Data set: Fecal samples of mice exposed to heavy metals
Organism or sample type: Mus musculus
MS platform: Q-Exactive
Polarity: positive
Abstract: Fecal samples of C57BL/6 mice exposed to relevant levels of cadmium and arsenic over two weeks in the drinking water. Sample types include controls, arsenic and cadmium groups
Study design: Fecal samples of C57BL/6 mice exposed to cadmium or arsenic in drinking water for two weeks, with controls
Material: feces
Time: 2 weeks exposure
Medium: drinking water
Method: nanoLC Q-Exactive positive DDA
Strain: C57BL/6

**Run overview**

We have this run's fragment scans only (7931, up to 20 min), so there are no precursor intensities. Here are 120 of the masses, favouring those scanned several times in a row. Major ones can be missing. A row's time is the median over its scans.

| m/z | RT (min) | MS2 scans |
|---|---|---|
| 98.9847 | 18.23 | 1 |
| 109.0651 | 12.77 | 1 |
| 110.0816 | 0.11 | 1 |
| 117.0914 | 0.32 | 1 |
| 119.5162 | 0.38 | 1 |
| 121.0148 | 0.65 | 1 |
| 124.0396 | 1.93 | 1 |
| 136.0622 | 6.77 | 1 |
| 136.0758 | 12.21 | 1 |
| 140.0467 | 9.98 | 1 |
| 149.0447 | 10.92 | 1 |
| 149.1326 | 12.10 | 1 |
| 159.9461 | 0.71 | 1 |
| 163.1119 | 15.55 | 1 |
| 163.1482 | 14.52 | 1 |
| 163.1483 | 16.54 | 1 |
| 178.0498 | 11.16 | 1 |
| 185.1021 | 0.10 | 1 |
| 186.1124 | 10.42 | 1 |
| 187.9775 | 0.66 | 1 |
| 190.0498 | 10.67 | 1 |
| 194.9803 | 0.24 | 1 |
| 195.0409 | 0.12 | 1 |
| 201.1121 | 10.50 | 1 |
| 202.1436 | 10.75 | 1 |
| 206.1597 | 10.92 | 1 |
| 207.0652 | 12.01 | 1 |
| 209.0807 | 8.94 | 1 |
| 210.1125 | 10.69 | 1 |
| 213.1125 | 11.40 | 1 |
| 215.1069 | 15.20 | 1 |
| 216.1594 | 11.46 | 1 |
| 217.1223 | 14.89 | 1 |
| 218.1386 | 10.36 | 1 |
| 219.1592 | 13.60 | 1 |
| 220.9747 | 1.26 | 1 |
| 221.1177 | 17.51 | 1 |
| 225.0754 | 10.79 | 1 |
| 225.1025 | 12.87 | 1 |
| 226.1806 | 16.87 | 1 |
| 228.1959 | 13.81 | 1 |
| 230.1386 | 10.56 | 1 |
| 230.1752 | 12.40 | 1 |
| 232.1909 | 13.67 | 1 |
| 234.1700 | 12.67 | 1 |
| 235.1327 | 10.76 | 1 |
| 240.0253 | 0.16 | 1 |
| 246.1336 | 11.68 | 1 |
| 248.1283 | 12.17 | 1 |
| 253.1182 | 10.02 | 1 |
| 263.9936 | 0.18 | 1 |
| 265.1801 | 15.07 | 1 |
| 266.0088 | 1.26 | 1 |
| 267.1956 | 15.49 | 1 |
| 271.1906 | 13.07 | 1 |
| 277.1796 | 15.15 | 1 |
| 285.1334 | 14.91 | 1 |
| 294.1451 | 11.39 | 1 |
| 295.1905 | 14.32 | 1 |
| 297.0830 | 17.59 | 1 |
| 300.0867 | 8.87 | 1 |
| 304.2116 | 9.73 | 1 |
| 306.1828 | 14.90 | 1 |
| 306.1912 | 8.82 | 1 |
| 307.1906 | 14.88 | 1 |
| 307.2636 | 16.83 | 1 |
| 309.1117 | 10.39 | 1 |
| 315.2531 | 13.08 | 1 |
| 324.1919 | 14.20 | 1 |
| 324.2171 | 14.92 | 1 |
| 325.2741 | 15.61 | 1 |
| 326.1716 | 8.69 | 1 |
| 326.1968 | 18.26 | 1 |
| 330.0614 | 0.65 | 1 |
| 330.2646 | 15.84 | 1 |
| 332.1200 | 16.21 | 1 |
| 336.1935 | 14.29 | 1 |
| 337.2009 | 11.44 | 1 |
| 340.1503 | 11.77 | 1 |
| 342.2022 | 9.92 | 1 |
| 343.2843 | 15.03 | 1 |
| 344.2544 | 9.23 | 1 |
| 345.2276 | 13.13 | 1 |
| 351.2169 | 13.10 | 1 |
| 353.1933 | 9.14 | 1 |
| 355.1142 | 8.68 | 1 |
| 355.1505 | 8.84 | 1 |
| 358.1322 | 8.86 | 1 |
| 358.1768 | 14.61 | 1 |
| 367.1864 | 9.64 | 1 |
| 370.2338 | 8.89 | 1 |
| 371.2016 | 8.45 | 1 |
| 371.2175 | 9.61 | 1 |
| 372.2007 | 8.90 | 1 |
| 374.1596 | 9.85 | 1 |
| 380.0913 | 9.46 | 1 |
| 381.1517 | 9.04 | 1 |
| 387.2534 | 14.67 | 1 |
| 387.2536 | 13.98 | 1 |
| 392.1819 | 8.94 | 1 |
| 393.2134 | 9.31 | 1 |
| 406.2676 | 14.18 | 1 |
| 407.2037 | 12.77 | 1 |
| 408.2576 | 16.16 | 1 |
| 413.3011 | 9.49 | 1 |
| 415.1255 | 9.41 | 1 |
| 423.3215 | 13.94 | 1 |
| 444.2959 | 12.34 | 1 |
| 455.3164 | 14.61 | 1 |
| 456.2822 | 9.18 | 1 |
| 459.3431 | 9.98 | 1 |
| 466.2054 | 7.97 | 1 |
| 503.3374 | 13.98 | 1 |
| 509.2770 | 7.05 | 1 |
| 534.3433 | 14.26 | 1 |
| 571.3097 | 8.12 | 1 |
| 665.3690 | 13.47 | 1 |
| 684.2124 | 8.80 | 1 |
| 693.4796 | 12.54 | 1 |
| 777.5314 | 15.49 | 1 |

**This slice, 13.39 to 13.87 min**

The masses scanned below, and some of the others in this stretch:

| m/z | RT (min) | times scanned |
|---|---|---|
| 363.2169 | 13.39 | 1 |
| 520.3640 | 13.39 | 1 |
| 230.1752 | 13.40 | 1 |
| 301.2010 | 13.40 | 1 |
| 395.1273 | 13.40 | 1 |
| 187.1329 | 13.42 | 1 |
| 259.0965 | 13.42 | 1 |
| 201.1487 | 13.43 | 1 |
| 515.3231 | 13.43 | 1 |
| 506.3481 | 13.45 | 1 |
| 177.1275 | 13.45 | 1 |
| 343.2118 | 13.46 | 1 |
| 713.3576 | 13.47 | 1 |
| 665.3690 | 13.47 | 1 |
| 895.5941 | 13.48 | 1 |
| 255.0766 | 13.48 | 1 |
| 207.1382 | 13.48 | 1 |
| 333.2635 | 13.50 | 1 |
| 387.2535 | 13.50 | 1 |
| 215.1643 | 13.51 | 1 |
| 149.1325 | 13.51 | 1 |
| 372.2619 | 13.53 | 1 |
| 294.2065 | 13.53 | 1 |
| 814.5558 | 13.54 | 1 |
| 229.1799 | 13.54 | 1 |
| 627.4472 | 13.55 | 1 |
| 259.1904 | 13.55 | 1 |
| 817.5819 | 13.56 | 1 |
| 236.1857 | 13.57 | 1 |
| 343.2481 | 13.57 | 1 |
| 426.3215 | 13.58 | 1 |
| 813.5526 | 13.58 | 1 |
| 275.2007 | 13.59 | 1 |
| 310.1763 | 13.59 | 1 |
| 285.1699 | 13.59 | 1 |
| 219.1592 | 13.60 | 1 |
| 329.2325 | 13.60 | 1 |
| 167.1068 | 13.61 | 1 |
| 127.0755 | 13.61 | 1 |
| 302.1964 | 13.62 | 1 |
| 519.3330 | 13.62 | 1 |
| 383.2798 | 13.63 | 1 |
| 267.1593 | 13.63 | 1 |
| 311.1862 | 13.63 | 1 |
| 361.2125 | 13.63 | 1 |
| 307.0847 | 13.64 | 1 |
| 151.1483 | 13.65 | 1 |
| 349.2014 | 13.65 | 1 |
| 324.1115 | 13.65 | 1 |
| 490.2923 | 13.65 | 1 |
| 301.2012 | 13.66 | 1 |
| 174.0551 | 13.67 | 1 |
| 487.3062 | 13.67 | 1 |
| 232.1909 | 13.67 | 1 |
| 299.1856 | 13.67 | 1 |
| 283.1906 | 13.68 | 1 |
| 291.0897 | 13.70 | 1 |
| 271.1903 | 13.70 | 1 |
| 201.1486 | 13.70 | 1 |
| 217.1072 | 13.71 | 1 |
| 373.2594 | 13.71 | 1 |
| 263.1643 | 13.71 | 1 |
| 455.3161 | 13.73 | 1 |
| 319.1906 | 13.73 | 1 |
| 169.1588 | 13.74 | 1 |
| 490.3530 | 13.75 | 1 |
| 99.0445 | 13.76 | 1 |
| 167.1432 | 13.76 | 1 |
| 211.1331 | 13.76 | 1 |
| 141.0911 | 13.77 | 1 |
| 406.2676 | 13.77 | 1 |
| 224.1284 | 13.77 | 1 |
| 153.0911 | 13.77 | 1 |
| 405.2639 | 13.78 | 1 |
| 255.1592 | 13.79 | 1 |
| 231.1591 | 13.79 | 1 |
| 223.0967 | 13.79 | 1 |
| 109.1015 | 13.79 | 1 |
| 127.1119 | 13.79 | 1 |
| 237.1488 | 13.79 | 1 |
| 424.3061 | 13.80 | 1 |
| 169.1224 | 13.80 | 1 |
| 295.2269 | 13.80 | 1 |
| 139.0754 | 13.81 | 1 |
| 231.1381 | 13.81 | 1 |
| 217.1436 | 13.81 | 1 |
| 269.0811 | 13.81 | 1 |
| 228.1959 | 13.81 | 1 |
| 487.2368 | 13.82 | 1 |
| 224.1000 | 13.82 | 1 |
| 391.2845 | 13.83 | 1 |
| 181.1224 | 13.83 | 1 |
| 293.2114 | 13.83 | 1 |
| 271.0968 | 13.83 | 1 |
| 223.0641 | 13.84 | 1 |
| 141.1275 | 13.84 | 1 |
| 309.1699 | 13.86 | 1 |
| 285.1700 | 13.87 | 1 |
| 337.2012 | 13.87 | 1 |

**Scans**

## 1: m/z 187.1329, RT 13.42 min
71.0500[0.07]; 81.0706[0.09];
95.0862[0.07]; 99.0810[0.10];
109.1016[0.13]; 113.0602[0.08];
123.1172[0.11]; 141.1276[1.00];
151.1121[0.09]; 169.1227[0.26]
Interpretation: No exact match. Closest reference: Sebacic acid, O=C(O)CCCCCCCCC(=O)O ([M+H-H2O]+ 185.1172), shifted by +2.0157 (+H2). That gives C10H19O3+. The scaffold is a hypothesis.
Annotated peaks:
  169.1227 = C10H17O2+
  151.1121 = C10H15O+
  141.1276 = C9H17O+
  123.1172 = C9H15+
  109.1016 = C8H13+
  99.0810 = C6H11O+
  95.0862 = C7H11+
  81.0706 = C6H9+

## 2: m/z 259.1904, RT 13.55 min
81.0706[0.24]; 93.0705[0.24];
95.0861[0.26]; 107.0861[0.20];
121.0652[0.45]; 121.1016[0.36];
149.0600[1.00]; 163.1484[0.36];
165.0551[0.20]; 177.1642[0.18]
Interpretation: Likely formula C14H26O4 ([M+H]+, ion C14H27O4+). Estimated probability 0.77.
Annotated peaks:
  177.1642 = C13H21+
  163.1484 = C12H19+
  121.1016 = C9H13+
  121.0652 = C8H9O+
  107.0861 = C8H11+
  95.0861 = C7H11+
  93.0705 = C7H9+
  81.0706 = C6H9+

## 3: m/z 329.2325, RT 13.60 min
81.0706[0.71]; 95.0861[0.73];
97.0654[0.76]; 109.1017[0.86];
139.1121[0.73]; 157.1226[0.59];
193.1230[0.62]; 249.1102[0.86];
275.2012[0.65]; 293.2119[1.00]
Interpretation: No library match. No formula scored well. Mass differences fit 2 H2O to 293.2119, 3 H2O to 275.2012. Fragments with one fitting formula: 109.1017 C8H13+, 97.0654 C6H9O+, 95.0861 C7H11+, 81.0706 C6H9+.

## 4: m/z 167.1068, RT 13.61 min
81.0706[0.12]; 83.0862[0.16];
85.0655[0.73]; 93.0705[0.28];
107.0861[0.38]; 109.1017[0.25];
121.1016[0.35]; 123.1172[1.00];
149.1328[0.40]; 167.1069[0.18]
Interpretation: Likely formula C10H14O2 ([M+H]+, ion C10H15O2+). Estimated probability 0.84.
Annotated peaks:
  167.1069 = precursor
  123.1172 = C9H15+
  121.1016 = C9H13+
  109.1017 = C8H13+
  107.0861 = C8H11+
  93.0705 = C7H9+
  85.0655 = C5H9O+
  83.0862 = C6H11+
  81.0706 = C6H9+

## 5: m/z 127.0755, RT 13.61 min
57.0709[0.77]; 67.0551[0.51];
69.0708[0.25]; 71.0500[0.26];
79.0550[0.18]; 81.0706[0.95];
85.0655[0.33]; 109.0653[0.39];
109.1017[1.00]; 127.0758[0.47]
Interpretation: Likely formula C7H10O2 ([M+H]+, ion C7H11O2+). Estimated probability 0.84.
Annotated peaks:
  127.0758 = precursor
  109.0653 = C7H9O+
  85.0655 = C5H9O+
  81.0706 = C6H9+
  79.0550 = C6H7+
  71.0500 = C4H7O+
  69.0708 = C5H9+
  67.0551 = C5H7+
  57.0709 = C4H9+

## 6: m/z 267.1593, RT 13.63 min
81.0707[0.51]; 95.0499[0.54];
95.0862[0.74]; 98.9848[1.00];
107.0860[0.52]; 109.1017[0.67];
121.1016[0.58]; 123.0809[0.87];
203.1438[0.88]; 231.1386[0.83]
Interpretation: Ion formula C15H23O4+; adduct and structure open. Estimated probability 1.00.
Annotated peaks:
  231.1386 = C15H19O2+
  203.1438 = C14H19O+
  123.0809 = C8H11O+
  121.1016 = C9H13+
  109.1017 = C8H13+
  107.0860 = C8H11+
  95.0862 = C7H11+
  95.0499 = C6H7O+
  81.0707 = C6H9+
Structure candidates, most likely first:
  Dihydroartemisinin, CC1CCC2C(C)C(O)OC3OC4(C)CCC1C32OO4 as [M+H-H2O]+: 14%
  Deoxyartemisinin, CC1CCC2C(C)C(=O)OC3OC4(C)CCC1C32O4 as [M+H]+: 4%
  CC(=CC(=O)O)CCC1(O)C(C)=CC(=O)CC1(C)C as [M+H]+: 3%
  other: 79%

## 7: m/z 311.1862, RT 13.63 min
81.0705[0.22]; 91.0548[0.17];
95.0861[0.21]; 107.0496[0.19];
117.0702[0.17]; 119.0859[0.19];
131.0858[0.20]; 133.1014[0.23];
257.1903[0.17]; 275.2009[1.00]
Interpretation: Best ion formula, uncertain: C17H27O5+. Estimated probability 0.78.
Annotated peaks:
  133.1014 = C10H13+
  131.0858 = C10H11+
  119.0859 = C9H11+
  117.0702 = C9H9+
  107.0496 = C7H7O+
  95.0861 = C7H11+
  91.0548 = C7H7+
  81.0705 = C6H9+

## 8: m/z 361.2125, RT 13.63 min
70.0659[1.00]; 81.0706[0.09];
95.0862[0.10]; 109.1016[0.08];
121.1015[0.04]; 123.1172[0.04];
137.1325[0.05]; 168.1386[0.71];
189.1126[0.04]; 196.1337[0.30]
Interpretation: [M+H]+ of C20H28N2O4; a weak lead is CC(C)(C)CC(=O)N1CCCC1C(=O)NC(Cc1ccccc1)C(=O)O or something close to it. Estimated probability 0.51. Class: Carboxylic acids and derivatives.
Annotated peaks:
  196.1337 = C11H18NO2+
  168.1386 = C10H18NO+
  137.1325 = C10H17+
  123.1172 = C9H15+
  121.1015 = C9H13+
  109.1016 = C8H13+
  95.0862 = C7H11+
  81.0706 = C6H9+
  70.0659 = C4H8N+

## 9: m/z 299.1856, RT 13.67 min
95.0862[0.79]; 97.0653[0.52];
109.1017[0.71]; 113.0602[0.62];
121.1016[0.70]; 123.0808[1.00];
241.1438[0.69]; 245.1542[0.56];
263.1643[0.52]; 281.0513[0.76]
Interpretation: Likely formula C16H26O5 ([M+H]+, ion C16H27O5+). Estimated probability 0.76.
Annotated peaks:
  263.1643 = C16H23O3+
  245.1542 = C16H21O2+
  241.1438 = C13H21O4+
  123.0808 = C8H11O+
  121.1016 = C9H13+
  113.0602 = C6H9O2+
  109.1017 = C8H13+
  97.0653 = C6H9O+
  95.0862 = C7H11+
Structure candidates for C16H26O5 [M+H]+, most likely first:
  CC1CCC2(C)C(C)C(O)OC3OC4(C)CCC1C32OO4: 9%
  CC1CCC2C(C)C(O)OC3OC4(C)CCC1C32COO4: 3%
  CC1CCC2C(C)C(CO)OC3OC4(C)CCC1C32OO4: 3%
  other: 85%

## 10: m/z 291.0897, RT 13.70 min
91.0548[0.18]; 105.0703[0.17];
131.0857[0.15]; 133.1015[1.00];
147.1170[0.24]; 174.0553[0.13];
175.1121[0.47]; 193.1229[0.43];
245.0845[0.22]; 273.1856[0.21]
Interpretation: Likely formula C12H18O6S ([M+H]+, ion C12H19O6S+). Estimated probability 0.76.
Annotated peaks:
  245.0845 = C11H17O4S+
  193.1229 = C12H17O2+
  147.1170 = C11H15+
  133.1015 = C10H13+
  131.0857 = C10H11+
  105.0703 = C8H9+
  91.0548 = C7H7+

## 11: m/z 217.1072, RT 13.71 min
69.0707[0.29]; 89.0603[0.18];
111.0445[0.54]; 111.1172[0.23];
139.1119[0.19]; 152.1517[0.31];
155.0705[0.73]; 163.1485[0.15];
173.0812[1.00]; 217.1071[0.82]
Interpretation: Best ion formula, uncertain: C10H17O5+. Estimated probability 0.68.
Annotated peaks:
  217.1071 = precursor
  173.0812 = C8H13O4+
  155.0705 = C8H11O3+
  139.1119 = C9H15O+
  111.1172 = C8H15+
  111.0445 = C6H7O2+
  89.0603 = C4H9O2+
  69.0707 = C5H9+
Structure candidates for C10H16O5 [M+H]+, most likely first:
  Lactone G (AA-DEG), O=C1CCCCC(=O)OCCOCCO1: 10%
  6-O-ethenyl 1-O-(2-hydroxyethyl) hexanedioate, C=COC(=O)CCCCC(=O)OCCO: 7%
  other: 83%

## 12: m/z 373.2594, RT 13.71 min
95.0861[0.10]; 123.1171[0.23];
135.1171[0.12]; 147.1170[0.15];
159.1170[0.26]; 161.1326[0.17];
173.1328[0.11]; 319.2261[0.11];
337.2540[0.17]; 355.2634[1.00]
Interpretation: Ion formula C20H37O6+; adduct and structure open. This ion alone may not settle the call.

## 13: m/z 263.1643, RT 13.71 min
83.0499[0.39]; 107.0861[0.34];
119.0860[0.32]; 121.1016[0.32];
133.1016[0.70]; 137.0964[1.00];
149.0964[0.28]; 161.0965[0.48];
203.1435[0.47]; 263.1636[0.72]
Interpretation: Appears at about the same time as scan 9, and the two masses fit one molecule, C16H26O5, as [M+H]+ there and [M+H-2H2O]+ here. The ion is then C16H23O3+.
Annotated peaks:
  263.1636 = precursor
  203.1435 = C14H19O+
  161.0965 = C11H13O+
  149.0964 = C10H13O+
  137.0964 = C9H13O+
  133.1016 = C10H13+
  121.1016 = C9H13+
  119.0860 = C9H11+
  107.0861 = C8H11+
  83.0499 = C5H7O+

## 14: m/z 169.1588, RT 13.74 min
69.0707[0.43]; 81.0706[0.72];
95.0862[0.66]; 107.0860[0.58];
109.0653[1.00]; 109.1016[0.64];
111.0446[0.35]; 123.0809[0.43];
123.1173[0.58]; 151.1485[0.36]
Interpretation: Likely formula C11H20O ([M+H]+, ion C11H21O+). Estimated probability 0.88.
Annotated peaks:
  151.1485 = C11H19+
  123.1173 = C9H15+
  109.1016 = C8H13+
  107.0860 = C8H11+
  95.0862 = C7H11+
  81.0706 = C6H9+
  69.0707 = C5H9+
Structure candidates for C11H20O [M+H]+, most likely first:
  4,8-Dimethylnona-3,7-dien-2-ol, CC(C)=CCCC(C)=CC(C)O: 9%
  5,7-dimethylnon-5-en-2-one, CCC(C)C=C(C)CCC(C)=O: 7%
  6,8-dimethylnon-5-en-2-one, CC(=O)CCC=C(C)CC(C)C: 6%
  5-methyldec-5-en-2-one, CCCCC=C(C)CCC(C)=O: 6%
  other: 72%

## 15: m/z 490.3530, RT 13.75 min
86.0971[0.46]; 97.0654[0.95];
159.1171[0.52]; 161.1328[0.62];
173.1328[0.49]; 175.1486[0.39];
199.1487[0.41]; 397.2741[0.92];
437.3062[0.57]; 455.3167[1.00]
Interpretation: Ion formula C29H48NO5+; adduct and structure open. Estimated probability 1.00.
Annotated peaks:
  455.3167 = C29H43O4+
  437.3062 = C29H41O3+
  397.2741 = C26H37O3+
  199.1487 = C15H19+
  175.1486 = C13H19+
  173.1328 = C13H17+
  161.1328 = C12H17+
  159.1171 = C12H15+
  97.0654 = C6H9O+

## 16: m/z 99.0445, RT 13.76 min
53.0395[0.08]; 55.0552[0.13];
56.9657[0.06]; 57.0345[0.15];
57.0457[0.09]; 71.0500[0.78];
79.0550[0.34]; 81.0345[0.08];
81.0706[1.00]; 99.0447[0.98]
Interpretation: Best ion formula, uncertain: C5H7O2+.

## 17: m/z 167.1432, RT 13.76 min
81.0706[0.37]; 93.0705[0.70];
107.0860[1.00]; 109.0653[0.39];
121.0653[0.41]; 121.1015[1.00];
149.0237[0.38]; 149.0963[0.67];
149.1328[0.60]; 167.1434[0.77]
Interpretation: Ion formula C11H19O+; adduct and structure open. Estimated probability 1.00.
Annotated peaks:
  167.1434 = precursor
  149.1328 = C11H17+
  121.1015 = C9H13+
  109.0653 = C7H9O+
  107.0860 = C8H11+
  93.0705 = C7H9+
  81.0706 = C6H9+

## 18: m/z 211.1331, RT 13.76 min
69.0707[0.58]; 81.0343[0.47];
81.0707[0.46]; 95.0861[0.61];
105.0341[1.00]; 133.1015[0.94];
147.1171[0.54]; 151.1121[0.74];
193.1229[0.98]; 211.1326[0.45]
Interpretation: Ion formula C12H19O3+; adduct and structure open. Estimated probability 1.00.
Annotated peaks:
  211.1326 = precursor
  193.1229 = C12H17O2+
  151.1121 = C10H15O+
  147.1171 = C11H15+
  133.1015 = C10H13+
  105.0341 = C7H5O+
  95.0861 = C7H11+
  81.0707 = C6H9+
  81.0343 = C5H5O+
  69.0707 = C5H9+

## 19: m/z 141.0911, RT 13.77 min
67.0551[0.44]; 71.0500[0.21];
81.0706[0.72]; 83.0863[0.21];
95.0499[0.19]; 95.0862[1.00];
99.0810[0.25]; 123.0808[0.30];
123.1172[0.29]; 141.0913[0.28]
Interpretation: Likely formula C8H12O2 ([M+H]+, ion C8H13O2+). Estimated probability 0.82.
Annotated peaks:
  141.0913 = precursor
  123.0808 = C8H11O+
  99.0810 = C6H11O+
  95.0862 = C7H11+
  95.0499 = C6H7O+
  83.0863 = C6H11+
  81.0706 = C6H9+
  71.0500 = C4H7O+
  67.0551 = C5H7+

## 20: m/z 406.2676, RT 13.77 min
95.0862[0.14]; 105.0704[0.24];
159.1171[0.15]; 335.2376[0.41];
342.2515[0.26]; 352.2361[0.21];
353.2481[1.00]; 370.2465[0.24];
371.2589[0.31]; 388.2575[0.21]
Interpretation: Ion formula C24H37O5+; adduct and structure open. What was isolated is the M+1 isotope of that ion.

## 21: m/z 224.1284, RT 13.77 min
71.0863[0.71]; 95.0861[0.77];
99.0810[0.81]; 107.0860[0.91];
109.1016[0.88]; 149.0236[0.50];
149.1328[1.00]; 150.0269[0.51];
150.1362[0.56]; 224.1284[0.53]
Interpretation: Best ion formula, uncertain: C12H18NO3+. Estimated probability 0.81.
Annotated peaks:
  224.1284 = precursor
  149.1328 = C11H17+
  109.1016 = C8H13+
  107.0860 = C8H11+
  99.0810 = C6H11O+
  95.0861 = C7H11+
  71.0863 = C5H11+

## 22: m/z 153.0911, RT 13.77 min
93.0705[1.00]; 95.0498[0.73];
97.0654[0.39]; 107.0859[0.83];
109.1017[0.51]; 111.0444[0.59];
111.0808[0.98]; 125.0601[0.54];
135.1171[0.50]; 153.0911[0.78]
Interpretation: Ion formula C9H13O2+; adduct and structure open. May be an in-source fragment. Estimated probability 1.00.
Annotated peaks:
  153.0911 = precursor
  125.0601 = C7H9O2+
  111.0808 = C7H11O+
  111.0444 = C6H7O2+
  109.1017 = C8H13+
  107.0859 = C8H11+
  97.0654 = C6H9O+
  95.0498 = C6H7O+
  93.0705 = C7H9+

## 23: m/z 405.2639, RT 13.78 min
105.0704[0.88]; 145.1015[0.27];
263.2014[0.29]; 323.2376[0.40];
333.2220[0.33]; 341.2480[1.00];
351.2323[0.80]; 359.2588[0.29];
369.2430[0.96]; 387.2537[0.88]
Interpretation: Likely formula C24H36O5 ([M+H]+, ion C24H37O5+). Estimated probability 0.89. Class: Steroids and steroid derivatives.
Annotated peaks:
  387.2537 = C24H35O4+
  369.2430 = C24H33O3+
  359.2588 = C23H35O3+
  351.2323 = C24H31O2+
  341.2480 = C23H33O2+
  333.2220 = C24H29O+
  323.2376 = C23H31O+
  263.2014 = C17H27O2+
  145.1015 = C11H13+
  105.0704 = C8H9+
Structure candidates for C24H36O5 [M+H]+, most likely first:
  6,7-diketolithocholic acid, CC(CCC(=O)O)C1CCC2C3C(=O)C(=O)C4CC(O)CCC4(C)C3CCC12C: 5%
  CC(CCC(=O)O)C1CCC2C3CCC4CC(O)C(=O)C(=O)C4(C)C3CCC12C: 4%
  2beta,3beta-Dihydroxy-6-oxo-5alpha-chol-7-en-24-oic acid, CC(CCC(=O)O)C1CCC2C3=CC(=O)C4CC(O)C(O)CC4(C)C3CCC21C: 4%
  other: 87%

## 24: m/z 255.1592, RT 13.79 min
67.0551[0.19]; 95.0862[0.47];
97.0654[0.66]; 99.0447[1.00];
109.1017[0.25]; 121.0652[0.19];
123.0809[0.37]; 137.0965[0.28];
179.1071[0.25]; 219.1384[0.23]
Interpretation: Ion formula C14H23O4+; adduct and structure open. Estimated probability 0.99.
Annotated peaks:
  219.1384 = C14H19O2+
  179.1071 = C11H15O2+
  137.0965 = C9H13O+
  123.0809 = C8H11O+
  121.0652 = C8H9O+
  109.1017 = C8H13+
  99.0447 = C5H7O2+
  97.0654 = C6H9O+
  95.0862 = C7H11+
  67.0551 = C5H7+

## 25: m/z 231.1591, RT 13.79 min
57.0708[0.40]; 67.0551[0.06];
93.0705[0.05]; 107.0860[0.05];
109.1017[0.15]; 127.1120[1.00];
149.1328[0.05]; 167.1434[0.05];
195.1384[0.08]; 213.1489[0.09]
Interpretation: Likely formula C12H22O4 ([M+H]+, ion C12H23O4+). Estimated probability 0.99.
Annotated peaks:
  213.1489 = C12H21O3+
  195.1384 = C12H19O2+
  167.1434 = C11H19O+
  149.1328 = C11H17+
  127.1120 = C8H15O+
  109.1017 = C8H13+
  107.0860 = C8H11+
  93.0705 = C7H9+
  67.0551 = C5H7+
  57.0708 = C4H9+
Structure candidates for C12H22O4 [M+H]+, most likely first:
  CCCCCCCC(=O)CC(O)CC(=O)O (in silico): 19%
  other: 81%

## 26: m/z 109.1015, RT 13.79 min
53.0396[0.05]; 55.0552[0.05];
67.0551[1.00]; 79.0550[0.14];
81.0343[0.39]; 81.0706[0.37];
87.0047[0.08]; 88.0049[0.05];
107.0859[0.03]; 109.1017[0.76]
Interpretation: Ion formula C8H13+; adduct and structure open. Estimated probability 0.97.
Annotated peaks:
  109.1017 = precursor
  81.0706 = C6H9+
  79.0550 = C6H7+
  67.0551 = C5H7+
  55.0552 = C4H7+
  53.0396 = C4H5+

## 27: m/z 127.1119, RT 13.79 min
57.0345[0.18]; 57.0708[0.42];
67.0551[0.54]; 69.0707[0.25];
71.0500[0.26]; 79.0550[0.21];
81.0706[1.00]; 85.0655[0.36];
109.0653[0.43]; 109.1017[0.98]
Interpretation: Ion formula C8H15O+; adduct and structure open. May be an in-source fragment. Estimated probability 1.00.
Annotated peaks:
  109.1017 = C8H13+
  85.0655 = C5H9O+
  81.0706 = C6H9+
  79.0550 = C6H7+
  71.0500 = C4H7O+
  69.0707 = C5H9+
  67.0551 = C5H7+
  57.0708 = C4H9+
  57.0345 = C3H5O+

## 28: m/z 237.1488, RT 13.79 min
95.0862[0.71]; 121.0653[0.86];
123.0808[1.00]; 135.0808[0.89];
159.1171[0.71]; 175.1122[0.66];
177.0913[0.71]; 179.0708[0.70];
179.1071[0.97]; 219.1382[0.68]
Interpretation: Ion formula C14H21O3+; adduct and structure open. Estimated probability 1.00.
Annotated peaks:
  219.1382 = C14H19O2+
  179.1071 = C11H15O2+
  179.0708 = C10H11O3+
  177.0913 = C11H13O2+
  175.1122 = C12H15O+
  159.1171 = C12H15+
  135.0808 = C9H11O+
  123.0808 = C8H11O+
  121.0653 = C8H9O+
  95.0862 = C7H11+

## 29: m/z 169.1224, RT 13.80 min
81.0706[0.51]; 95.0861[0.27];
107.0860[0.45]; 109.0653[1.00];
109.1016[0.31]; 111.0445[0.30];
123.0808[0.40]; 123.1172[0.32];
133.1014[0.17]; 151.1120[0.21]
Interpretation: Ion formula C10H17O2+; adduct and structure open. Estimated probability 1.00.
Annotated peaks:
  151.1120 = C10H15O+
  133.1014 = C10H13+
  123.1172 = C9H15+
  123.0808 = C8H11O+
  111.0445 = C6H7O2+
  109.1016 = C8H13+
  109.0653 = C7H9O+
  107.0860 = C8H11+
  95.0861 = C7H11+
  81.0706 = C6H9+

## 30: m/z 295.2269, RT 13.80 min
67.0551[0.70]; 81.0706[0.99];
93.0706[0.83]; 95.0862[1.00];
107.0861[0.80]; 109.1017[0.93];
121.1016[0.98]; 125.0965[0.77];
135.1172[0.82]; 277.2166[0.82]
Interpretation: Likely formula C18H30O3 ([M+H]+, ion C18H31O3+). Estimated probability 0.80.
Annotated peaks:
  277.2166 = C18H29O2+
  135.1172 = C10H15+
  125.0965 = C8H13O+
  121.1016 = C9H13+
  109.1017 = C8H13+
  107.0861 = C8H11+
  95.0862 = C7H11+
  93.0706 = C7H9+
  81.0706 = C6H9+
  67.0551 = C5H7+

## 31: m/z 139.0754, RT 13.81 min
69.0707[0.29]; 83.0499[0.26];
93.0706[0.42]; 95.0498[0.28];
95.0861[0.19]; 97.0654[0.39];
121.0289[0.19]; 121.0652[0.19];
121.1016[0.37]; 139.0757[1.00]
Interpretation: Likely formula C8H10O2 ([M+H]+, ion C8H11O2+). Estimated probability 0.96.
Annotated peaks:
  139.0757 = precursor
  121.0652 = C8H9O+
  97.0654 = C6H9O+
  95.0861 = C7H11+
  95.0498 = C6H7O+
  93.0706 = C7H9+
  83.0499 = C5H7O+
  69.0707 = C5H9+

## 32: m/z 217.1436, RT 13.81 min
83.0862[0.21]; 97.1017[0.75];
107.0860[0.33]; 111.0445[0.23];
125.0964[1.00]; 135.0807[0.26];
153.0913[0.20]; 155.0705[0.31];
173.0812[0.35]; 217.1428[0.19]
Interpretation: [M+H]+ of C11H20O4; a weak lead is 10-Methoxy-10-oxodecanoic acid, COC(=O)CCCCCCCCC(=O)O or something close to it. Estimated probability 0.51.
Annotated peaks:
  217.1428 = precursor
  173.0812 = C8H13O4+
  155.0705 = C8H11O3+
  153.0913 = C9H13O2+
  135.0807 = C9H11O+
  125.0964 = C8H13O+
  111.0445 = C6H7O2+
  107.0860 = C8H11+
  97.1017 = C7H13+
  83.0862 = C6H11+

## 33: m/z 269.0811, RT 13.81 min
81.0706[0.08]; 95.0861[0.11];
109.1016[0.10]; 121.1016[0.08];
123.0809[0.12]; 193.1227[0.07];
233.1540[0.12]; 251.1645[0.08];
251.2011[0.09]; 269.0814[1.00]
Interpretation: Best ion formula, uncertain: C16H13O4+. This ion alone may not settle the call.

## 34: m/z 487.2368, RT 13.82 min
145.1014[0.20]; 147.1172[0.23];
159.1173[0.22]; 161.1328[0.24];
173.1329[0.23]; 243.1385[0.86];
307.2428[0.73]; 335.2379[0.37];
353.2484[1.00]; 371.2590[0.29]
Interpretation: Likely formula C24H38O8S ([M+H]+, ion C24H39O8S+). Estimated probability 0.90. Class: Steroids and steroid derivatives.
Annotated peaks:
  307.2428 = C23H31+
  243.1385 = C16H19O2+
  173.1329 = C13H17+
  161.1328 = C12H17+
  159.1173 = C12H15+
  147.1172 = C11H15+
  145.1014 = C11H13+

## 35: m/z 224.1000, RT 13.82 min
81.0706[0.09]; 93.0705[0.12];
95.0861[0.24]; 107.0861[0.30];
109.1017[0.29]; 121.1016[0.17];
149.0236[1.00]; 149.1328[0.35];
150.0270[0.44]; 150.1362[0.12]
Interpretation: Likely formula C12H14O4 ([M+H]+, ion C12H15O4+). What was isolated is the M+1 isotope of that ion. Estimated probability 0.92.

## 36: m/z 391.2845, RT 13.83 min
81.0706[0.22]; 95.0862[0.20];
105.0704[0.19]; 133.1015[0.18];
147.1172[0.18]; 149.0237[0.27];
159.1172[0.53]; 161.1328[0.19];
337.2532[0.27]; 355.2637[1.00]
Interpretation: Likely formula C24H38O4 ([M+H]+, ion C24H39O4+). Estimated probability 0.80. Class: Steroids and steroid derivatives.
Annotated peaks:
  355.2637 = C24H35O2+
  337.2532 = C24H33O+
  161.1328 = C12H17+
  159.1172 = C12H15+
  149.0237 = C8H5O3+
  147.1172 = C11H15+
  133.1015 = C10H13+
  105.0704 = C8H9+
  95.0862 = C7H11+
  81.0706 = C6H9+
Structure candidates for C24H38O4 [M+H]+, most likely first:
  CC(CCC(=O)O)C1CCC2C3CC(=O)C4CC(O)CCC4(C)C3CCC12C: 9%
  3beta,7beta-Dihydroxychol-5-en-24-oic Acid, CC(CCC(=O)O)C1CCC2C3C(O)C=C4CC(O)CCC4(C)C3CCC12C: 5%
  other: 86%

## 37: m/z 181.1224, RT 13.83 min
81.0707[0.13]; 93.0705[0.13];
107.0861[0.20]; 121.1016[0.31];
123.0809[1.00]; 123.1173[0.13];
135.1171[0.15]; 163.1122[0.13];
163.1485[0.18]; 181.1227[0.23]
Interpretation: Ion formula C11H17O2+; adduct and structure open. Estimated probability 1.00.
Annotated peaks:
  181.1227 = precursor
  163.1122 = C11H15O+
  135.1171 = C10H15+
  123.1173 = C9H15+
  123.0809 = C8H11O+
  121.1016 = C9H13+
  107.0861 = C8H11+
  93.0705 = C7H9+
  81.0707 = C6H9+

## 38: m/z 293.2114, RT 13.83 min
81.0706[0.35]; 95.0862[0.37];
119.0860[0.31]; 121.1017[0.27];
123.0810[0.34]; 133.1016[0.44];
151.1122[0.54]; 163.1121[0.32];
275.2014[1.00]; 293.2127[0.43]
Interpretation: Ion formula C18H29O3+; adduct and structure open. Estimated probability 0.99. Class: Fatty Acyls.
Annotated peaks:
  293.2127 = precursor
  275.2014 = C18H27O2+
  163.1121 = C11H15O+
  151.1122 = C10H15O+
  133.1016 = C10H13+
  123.0810 = C8H11O+
  121.1017 = C9H13+
  119.0860 = C9H11+
  95.0862 = C7H11+
  81.0706 = C6H9+

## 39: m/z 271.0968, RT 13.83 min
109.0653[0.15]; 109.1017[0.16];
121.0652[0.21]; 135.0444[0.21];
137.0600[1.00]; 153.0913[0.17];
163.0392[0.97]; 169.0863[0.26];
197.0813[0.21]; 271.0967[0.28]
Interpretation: [M+H]+ of C16H14O4; a weak lead is sativanone, COc1ccc(C2COc3cc(O)ccc3C2=O)cc1 or something close to it. Estimated probability 0.51.
Annotated peaks:
  271.0967 = precursor
  163.0392 = C9H7O3+
  137.0600 = C8H9O2+
  135.0444 = C8H7O2+
  121.0652 = C8H9O+
  109.0653 = C7H9O+
Structure candidates for C16H14O4 [M+H]+, most likely first:
  sativanone, COc1ccc(C2COc3cc(O)ccc3C2=O)cc1: 26%
  other: 74%

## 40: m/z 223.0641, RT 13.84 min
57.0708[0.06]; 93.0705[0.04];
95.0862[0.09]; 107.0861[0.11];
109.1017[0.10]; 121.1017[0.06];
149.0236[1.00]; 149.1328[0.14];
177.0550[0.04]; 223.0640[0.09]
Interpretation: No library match. No formula scored well. Fragments with one fitting formula: 107.0861 C8H11+, 95.0862 C7H11+, 57.0708 C4H9+.

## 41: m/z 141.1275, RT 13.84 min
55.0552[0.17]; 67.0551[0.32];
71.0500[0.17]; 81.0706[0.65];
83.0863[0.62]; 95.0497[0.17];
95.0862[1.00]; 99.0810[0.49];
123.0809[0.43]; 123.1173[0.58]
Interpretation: Ion formula C9H17O+; adduct and structure open. Estimated probability 1.00.
Annotated peaks:
  123.1173 = C9H15+
  99.0810 = C6H11O+
  95.0862 = C7H11+
  83.0863 = C6H11+
  81.0706 = C6H9+
  71.0500 = C4H7O+
  67.0551 = C5H7+
  55.0552 = C4H7+

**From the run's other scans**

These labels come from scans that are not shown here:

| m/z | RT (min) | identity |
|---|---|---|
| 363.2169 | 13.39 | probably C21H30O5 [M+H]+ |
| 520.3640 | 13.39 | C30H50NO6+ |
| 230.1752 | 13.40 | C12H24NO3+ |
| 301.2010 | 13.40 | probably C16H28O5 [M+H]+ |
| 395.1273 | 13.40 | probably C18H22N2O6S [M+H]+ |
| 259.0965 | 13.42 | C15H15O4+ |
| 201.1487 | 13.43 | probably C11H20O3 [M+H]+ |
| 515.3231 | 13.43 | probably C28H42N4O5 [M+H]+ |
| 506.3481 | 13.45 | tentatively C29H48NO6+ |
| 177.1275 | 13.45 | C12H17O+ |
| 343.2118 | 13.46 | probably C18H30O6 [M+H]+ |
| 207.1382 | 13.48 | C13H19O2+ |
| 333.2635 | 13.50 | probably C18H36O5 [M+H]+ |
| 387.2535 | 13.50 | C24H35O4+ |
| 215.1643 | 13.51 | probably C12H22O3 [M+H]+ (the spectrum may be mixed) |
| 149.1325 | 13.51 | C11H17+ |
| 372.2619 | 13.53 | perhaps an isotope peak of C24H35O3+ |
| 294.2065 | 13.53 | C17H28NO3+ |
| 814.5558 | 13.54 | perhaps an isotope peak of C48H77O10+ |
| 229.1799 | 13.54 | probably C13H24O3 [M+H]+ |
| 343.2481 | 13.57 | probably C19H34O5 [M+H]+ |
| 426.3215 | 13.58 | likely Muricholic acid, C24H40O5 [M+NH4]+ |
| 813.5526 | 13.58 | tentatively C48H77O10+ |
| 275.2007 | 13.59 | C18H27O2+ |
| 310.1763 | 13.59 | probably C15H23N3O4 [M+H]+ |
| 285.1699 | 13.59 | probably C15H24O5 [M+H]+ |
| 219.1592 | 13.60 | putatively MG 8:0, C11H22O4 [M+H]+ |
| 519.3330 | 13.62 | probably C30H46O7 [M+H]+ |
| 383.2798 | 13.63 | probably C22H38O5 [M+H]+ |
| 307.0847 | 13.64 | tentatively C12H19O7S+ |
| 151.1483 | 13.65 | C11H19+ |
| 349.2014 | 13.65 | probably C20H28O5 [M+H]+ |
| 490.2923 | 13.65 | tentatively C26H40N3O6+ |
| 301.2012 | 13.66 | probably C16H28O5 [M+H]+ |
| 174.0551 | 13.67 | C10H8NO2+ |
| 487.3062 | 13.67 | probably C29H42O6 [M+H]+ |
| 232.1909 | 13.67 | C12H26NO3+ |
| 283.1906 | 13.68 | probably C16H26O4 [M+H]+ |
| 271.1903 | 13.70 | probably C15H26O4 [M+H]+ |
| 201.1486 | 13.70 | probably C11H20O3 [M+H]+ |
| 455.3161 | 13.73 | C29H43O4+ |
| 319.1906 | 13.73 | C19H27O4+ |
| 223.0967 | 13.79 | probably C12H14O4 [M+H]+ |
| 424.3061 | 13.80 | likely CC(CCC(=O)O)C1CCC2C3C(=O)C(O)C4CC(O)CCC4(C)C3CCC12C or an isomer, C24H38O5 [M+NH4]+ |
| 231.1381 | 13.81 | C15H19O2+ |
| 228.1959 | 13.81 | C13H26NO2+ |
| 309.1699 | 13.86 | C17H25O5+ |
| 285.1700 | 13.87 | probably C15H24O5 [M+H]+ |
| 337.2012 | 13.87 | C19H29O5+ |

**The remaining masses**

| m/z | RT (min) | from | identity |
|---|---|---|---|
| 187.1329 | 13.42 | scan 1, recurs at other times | C10H19O3+ (perhaps background, or a peak's tail) |
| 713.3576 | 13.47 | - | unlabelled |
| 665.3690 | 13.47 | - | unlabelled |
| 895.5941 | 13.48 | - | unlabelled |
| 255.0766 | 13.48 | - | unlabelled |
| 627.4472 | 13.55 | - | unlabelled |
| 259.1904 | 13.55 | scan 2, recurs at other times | probably C14H26O4 [M+H]+ (perhaps background, or a peak's tail) |
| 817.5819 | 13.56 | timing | probably [2M+H]+ of the molecule that gives 426.3215 (likely Muricholic acid) |
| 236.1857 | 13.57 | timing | probably [M+NH4]+ of the molecule that gives 219.1592 (putatively MG 8:0) |
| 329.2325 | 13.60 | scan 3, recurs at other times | unlabelled (perhaps background, or a peak's tail) |
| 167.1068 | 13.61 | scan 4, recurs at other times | probably C10H14O2 [M+H]+ (perhaps background, or a peak's tail) |
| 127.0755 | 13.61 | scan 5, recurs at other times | probably C7H10O2 [M+H]+ (perhaps background, or a peak's tail) |
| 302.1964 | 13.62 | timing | probably [M+NH4]+ of the molecule that gives 285.1699 (C15H24O5) |
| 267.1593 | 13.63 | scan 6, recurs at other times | C15H23O4+ (perhaps background, or a peak's tail) |
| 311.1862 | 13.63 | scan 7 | tentatively C17H27O5+ |
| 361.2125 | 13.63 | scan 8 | tentatively CC(C)(C)CC(=O)N1CCCC1C(=O)NC(Cc1ccccc1)C(=O)O or an isomer, C20H28N2O4 [M+H]+ |
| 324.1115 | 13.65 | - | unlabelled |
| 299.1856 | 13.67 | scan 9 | probably C16H26O5 [M+H]+ |
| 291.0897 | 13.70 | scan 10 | probably C12H18O6S [M+H]+ |
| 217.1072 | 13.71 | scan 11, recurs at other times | tentatively C10H17O5+ (perhaps background, or a peak's tail) |
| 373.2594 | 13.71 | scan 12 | probably C20H37O6+ |
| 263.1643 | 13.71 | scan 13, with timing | probably [M+H-2H2O]+ of the molecule that gives 299.1856 (C16H26O5) |
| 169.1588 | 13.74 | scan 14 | probably C11H20O [M+H]+ |
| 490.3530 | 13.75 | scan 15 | C29H48NO5+ |
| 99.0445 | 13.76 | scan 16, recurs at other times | tentatively C5H7O2+ (perhaps background, or a peak's tail) |
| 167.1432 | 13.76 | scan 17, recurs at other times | C11H19O+ (perhaps background, or a peak's tail) |
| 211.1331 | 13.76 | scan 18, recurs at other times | C12H19O3+ (perhaps background, or a peak's tail) |
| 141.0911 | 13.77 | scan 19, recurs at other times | probably C8H12O2 [M+H]+ (perhaps background, or a peak's tail) |
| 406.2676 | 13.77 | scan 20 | perhaps an isotope peak of C24H37O5+ |
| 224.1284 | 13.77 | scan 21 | tentatively C12H18NO3+ |
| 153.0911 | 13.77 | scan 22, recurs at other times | C9H13O2+ (perhaps background, or a peak's tail) |
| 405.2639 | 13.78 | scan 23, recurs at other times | probably C24H36O5 [M+H]+ (perhaps background, or a peak's tail) |
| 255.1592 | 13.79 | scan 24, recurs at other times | C14H23O4+ (perhaps background, or a peak's tail) |
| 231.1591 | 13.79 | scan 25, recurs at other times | probably C12H22O4 [M+H]+ (perhaps background, or a peak's tail) |
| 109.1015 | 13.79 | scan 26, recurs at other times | C8H13+ (perhaps background, or a peak's tail) |
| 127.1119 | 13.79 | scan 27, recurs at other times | C8H15O+ (perhaps background, or a peak's tail) |
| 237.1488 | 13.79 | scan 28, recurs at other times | C14H21O3+ (perhaps background, or a peak's tail) |
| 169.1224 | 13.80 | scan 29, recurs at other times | C10H17O2+ (perhaps background, or a peak's tail) |
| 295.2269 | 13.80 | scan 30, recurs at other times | probably C18H30O3 [M+H]+ (perhaps background, or a peak's tail) |
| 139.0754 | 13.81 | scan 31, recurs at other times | probably C8H10O2 [M+H]+ (perhaps background, or a peak's tail) |
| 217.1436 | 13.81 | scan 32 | tentatively 10-Methoxy-10-oxodecanoic acid or an isomer, C11H20O4 [M+H]+, usually a lab contaminant |
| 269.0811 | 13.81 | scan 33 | tentatively C16H13O4+ |
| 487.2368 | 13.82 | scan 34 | probably C24H38O8S [M+H]+ |
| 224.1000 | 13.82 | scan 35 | perhaps an isotope peak of C12H15O4+ |
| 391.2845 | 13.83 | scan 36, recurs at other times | probably C24H38O4 [M+H]+ (perhaps background, or a peak's tail) |
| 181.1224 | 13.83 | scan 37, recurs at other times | C11H17O2+ (perhaps background, or a peak's tail) |
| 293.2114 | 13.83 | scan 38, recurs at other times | C18H29O3+ (perhaps background, or a peak's tail) |
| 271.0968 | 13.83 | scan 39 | tentatively sativanone or an isomer, C16H14O4 [M+H]+ |
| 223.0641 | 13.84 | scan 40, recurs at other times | unlabelled (perhaps background, or a peak's tail) |
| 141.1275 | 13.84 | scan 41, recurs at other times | C9H17O+ (perhaps background, or a peak's tail) |

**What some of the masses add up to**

- At 13.58 min, 2 masses probably come from one molecule, likely Muricholic acid (C24H40O5): 426.3215 [M+NH4]+ and 817.5819 [2M+H]+.
- At 13.59 min, 2 masses probably come from one molecule, C15H24O5: 285.1699 [M+H]+ and 302.1964 [M+NH4]+.
- At 13.60 min, 2 masses probably come from one molecule, putatively MG 8:0 (C11H22O4): 219.1592 [M+H]+ and 236.1857 [M+NH4]+.
- At 13.67 min, 2 masses probably come from one molecule, C16H26O5: 299.1856 [M+H]+ and 263.1643 [M+H-2H2O]+.